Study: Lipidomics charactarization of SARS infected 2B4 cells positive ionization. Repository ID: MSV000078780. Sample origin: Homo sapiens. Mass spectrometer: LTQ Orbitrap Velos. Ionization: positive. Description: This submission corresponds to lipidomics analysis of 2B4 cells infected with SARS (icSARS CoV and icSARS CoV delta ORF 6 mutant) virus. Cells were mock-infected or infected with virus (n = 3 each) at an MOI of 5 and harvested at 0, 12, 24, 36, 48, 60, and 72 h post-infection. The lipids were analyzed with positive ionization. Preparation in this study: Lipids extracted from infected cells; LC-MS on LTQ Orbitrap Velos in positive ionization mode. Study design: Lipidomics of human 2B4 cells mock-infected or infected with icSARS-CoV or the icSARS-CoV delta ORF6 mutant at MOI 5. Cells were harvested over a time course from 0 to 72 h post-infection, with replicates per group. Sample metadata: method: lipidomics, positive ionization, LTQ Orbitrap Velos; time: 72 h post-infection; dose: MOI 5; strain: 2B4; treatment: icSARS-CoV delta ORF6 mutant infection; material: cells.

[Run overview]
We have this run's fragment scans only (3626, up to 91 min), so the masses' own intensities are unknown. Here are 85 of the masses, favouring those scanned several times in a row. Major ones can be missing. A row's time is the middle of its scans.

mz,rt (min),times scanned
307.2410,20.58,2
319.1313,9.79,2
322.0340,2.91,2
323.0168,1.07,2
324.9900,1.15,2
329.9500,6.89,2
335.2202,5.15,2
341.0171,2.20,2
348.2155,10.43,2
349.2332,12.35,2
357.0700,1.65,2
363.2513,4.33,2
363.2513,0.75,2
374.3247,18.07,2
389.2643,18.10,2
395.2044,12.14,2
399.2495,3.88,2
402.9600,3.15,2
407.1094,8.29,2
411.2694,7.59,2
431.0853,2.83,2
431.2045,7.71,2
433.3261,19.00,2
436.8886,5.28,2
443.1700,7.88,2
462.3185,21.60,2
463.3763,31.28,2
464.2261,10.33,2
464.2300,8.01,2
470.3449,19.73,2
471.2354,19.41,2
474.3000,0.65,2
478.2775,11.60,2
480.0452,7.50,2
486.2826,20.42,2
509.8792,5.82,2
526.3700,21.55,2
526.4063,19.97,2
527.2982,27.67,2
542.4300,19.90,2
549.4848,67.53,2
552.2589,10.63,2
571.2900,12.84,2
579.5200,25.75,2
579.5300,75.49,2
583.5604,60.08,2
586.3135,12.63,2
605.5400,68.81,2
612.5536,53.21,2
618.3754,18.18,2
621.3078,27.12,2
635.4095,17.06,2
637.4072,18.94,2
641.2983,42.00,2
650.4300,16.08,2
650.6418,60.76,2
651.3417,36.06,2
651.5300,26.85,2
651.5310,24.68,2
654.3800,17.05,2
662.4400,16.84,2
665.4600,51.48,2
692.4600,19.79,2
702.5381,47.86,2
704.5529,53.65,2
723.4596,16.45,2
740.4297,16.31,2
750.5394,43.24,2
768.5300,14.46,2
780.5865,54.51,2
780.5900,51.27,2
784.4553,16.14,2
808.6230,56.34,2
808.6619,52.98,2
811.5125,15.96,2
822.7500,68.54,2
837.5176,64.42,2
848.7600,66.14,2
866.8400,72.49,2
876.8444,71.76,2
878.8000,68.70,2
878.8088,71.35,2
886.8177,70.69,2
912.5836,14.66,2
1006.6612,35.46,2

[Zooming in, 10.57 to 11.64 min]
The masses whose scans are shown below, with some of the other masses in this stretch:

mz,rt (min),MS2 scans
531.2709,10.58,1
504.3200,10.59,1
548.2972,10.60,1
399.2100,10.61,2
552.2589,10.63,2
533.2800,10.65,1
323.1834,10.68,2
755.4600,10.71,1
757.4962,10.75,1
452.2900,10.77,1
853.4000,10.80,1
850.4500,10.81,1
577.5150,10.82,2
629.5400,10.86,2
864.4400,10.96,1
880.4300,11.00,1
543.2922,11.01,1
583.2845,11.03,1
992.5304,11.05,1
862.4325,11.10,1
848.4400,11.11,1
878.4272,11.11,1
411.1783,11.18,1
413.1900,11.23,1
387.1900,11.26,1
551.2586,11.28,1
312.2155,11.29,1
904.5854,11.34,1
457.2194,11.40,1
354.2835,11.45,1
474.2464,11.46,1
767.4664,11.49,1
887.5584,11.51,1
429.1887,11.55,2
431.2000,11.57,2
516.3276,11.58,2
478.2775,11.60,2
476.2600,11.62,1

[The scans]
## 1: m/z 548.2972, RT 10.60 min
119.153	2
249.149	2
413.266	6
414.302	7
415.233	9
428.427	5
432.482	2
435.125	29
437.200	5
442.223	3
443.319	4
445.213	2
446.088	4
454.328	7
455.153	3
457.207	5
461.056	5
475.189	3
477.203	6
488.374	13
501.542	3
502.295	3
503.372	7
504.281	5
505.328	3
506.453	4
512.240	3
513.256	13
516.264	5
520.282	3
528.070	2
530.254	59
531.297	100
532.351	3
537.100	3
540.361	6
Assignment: Ion formula probably C33H42NO6+. This scan alone may not settle the call.

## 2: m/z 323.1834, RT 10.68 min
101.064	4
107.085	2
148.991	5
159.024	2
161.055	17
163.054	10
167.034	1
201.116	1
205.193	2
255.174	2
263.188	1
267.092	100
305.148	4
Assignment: Ion formula probably C18H27O5+. This scan alone may not settle the call. Much of the strong signal is not assigned to this ion.

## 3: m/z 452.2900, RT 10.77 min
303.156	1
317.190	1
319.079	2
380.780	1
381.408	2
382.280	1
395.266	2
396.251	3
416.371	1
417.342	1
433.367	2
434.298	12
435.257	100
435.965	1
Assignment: Ion formula probably C27H38N3O3+. This scan alone may not settle the call.

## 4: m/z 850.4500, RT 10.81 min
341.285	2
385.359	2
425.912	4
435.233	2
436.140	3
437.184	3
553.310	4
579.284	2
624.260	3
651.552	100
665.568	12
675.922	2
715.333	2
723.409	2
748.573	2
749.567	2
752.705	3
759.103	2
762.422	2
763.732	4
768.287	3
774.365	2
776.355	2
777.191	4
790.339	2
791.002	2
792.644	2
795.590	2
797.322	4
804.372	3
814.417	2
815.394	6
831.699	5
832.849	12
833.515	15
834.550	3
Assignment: Ion formula probably C42H69NNaO15+. This scan alone may not settle the call. Much of the strong signal is not assigned to this ion.

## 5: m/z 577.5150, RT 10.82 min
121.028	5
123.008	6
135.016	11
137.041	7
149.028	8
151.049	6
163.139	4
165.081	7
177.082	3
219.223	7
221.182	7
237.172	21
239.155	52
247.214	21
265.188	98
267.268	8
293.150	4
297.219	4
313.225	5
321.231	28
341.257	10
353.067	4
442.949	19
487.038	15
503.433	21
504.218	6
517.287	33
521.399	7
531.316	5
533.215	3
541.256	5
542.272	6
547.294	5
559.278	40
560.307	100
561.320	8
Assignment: Ion formula C37H69O4+; adduct and structure open. This scan alone may not settle the call. Much of the strong signal is not assigned to this ion.

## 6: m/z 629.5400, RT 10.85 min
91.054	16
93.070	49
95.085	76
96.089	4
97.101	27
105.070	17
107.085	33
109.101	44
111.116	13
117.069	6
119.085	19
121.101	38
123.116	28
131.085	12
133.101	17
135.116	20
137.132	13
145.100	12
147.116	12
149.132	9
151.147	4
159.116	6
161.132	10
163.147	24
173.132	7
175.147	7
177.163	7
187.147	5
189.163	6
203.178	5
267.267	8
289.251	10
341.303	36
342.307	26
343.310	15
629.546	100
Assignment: Fragments with one fitting formula: 173.132 C13H17+, 163.147 C12H19+, 161.132 C12H17+, 159.116 C12H15+, 151.147 C11H19+, 149.132 C11H17+, 147.116 C11H15+, 145.100 C11H13+, 137.132 C10H17+, 135.116 C10H15+, 133.101 C10H13+, 131.085 C10H11+, 123.116 C9H15+, 121.101 C9H13+, 119.085 C9H11+, 117.069 C9H9+, 111.116 C8H15+, 109.101 C8H13+, 107.085 C8H11+, 105.070 C8H9+, 97.101 C7H13+, 95.085 C7H11+, 93.070 C7H9+, 91.054 C7H7+. Commonly read as 91.054 (benzyl or tropylium), though other structures fit. No formula scored well. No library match.

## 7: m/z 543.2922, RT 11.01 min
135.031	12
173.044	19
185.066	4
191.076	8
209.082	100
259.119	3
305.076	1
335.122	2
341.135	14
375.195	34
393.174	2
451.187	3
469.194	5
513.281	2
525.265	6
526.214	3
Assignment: Ion formula probably C31H43O8+. This scan alone may not settle the call.

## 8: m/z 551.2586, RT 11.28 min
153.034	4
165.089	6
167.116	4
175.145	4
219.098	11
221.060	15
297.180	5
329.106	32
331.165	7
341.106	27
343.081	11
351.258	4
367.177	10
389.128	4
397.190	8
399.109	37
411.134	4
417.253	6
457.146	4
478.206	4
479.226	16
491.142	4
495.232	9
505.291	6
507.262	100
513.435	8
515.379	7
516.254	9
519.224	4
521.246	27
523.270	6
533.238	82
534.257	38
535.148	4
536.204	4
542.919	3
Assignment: Ion formula probably C30H40NaO8+.

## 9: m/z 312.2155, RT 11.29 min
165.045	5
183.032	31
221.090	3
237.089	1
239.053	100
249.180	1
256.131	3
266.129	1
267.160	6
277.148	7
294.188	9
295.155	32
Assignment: Ion formula C17H30NO4+; adduct and structure open. This scan alone may not settle the call. Much of the strong signal is not assigned to this ion.

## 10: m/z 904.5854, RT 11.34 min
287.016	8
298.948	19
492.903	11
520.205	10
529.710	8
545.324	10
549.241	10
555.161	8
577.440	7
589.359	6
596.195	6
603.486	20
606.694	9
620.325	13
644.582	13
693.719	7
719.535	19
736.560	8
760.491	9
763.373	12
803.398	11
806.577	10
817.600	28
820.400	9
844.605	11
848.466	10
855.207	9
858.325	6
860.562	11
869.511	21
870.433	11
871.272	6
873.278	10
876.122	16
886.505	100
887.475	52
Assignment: Ion formula probably C47H87NO13P+.

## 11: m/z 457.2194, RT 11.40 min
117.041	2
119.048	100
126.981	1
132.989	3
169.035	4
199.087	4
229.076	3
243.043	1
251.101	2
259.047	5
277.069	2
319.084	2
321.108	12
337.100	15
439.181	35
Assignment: Ion formula probably C26H33O7+. This ion alone may not settle the call. Confidence 0.61.
Annotated peaks: 119.048 C8H7O+

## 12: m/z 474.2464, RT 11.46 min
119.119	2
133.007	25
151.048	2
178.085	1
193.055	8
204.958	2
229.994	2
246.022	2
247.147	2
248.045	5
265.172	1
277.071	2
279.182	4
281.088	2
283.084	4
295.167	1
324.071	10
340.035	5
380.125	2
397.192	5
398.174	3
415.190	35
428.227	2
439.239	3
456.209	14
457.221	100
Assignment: Ion formula probably C26H36NO7+. This scan alone may not settle the call. Confidence 0.72.
Annotated peaks: 457.221 C26H33O7+

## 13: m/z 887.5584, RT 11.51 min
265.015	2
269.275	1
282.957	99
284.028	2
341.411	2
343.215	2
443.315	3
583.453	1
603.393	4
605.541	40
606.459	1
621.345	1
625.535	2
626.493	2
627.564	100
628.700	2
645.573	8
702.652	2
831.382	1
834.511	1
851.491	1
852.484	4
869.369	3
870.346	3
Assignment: Ion formula probably C47H84O13P+. This scan alone may not settle the call.

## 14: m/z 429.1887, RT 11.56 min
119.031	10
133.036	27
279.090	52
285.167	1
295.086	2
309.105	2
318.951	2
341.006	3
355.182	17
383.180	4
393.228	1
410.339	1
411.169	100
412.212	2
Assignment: Ion formula probably C24H29O7+. This scan alone may not settle the call. Much of the strong signal is not assigned to this ion.

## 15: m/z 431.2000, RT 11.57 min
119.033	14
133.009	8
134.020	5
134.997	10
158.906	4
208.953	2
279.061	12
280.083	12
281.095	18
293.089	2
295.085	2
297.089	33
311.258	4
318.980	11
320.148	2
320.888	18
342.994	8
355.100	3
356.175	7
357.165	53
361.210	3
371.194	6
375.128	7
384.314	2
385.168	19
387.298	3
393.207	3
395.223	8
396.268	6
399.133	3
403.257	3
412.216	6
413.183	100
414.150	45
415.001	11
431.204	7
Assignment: Ion formula probably C22H32NaO7+. This scan alone may not settle the call. Much of the strong signal is not assigned to this ion.

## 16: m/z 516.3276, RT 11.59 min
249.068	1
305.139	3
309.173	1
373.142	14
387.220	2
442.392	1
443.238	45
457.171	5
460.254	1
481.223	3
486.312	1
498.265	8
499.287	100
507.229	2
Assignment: Tentative formulas, best first: C23H51NO9P+, score 0.19. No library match.

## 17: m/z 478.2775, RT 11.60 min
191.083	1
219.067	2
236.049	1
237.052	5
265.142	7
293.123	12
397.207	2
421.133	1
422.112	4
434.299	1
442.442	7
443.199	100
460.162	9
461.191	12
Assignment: Ion formula C26H40NO7+; adduct and structure open. This scan alone may not settle the call. Much of the strong signal is not assigned to this ion.

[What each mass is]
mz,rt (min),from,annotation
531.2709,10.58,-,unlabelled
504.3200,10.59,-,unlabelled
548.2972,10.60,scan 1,tentatively C33H42NO6+
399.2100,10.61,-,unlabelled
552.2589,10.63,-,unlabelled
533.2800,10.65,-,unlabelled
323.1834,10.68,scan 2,tentatively C18H27O5+ (the spectrum may be mixed)
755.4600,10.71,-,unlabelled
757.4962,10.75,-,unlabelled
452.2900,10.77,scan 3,tentatively C27H38N3O3+
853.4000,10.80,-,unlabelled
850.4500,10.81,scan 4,tentatively C42H69NNaO15+ (the spectrum may be mixed)
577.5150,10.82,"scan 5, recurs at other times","probably C37H69O4+ (the spectrum may be mixed) (perhaps background, or a peak's tail)"
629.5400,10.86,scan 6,unlabelled
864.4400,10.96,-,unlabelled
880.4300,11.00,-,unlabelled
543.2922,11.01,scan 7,tentatively C31H43O8+
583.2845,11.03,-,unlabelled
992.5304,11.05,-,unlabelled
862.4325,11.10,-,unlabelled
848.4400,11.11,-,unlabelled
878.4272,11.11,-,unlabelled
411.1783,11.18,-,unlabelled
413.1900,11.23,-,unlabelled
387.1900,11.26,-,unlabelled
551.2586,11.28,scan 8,tentatively C30H40NaO8+
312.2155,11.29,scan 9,probably C17H30NO4+ (the spectrum may be mixed)
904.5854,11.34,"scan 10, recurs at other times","tentatively C47H87NO13P+ (perhaps background, or a peak's tail)"
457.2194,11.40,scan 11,tentatively C26H33O7+
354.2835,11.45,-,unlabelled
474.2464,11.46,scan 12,tentatively C26H36NO7+
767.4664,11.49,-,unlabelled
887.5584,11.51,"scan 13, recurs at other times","tentatively C47H84O13P+ (perhaps background, or a peak's tail)"
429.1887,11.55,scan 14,tentatively C24H29O7+ (the spectrum may be mixed)
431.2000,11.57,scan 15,tentatively C22H32NaO7+ (the spectrum may be mixed)
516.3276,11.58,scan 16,unlabelled
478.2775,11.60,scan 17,probably C26H40NO7+ (the spectrum may be mixed)
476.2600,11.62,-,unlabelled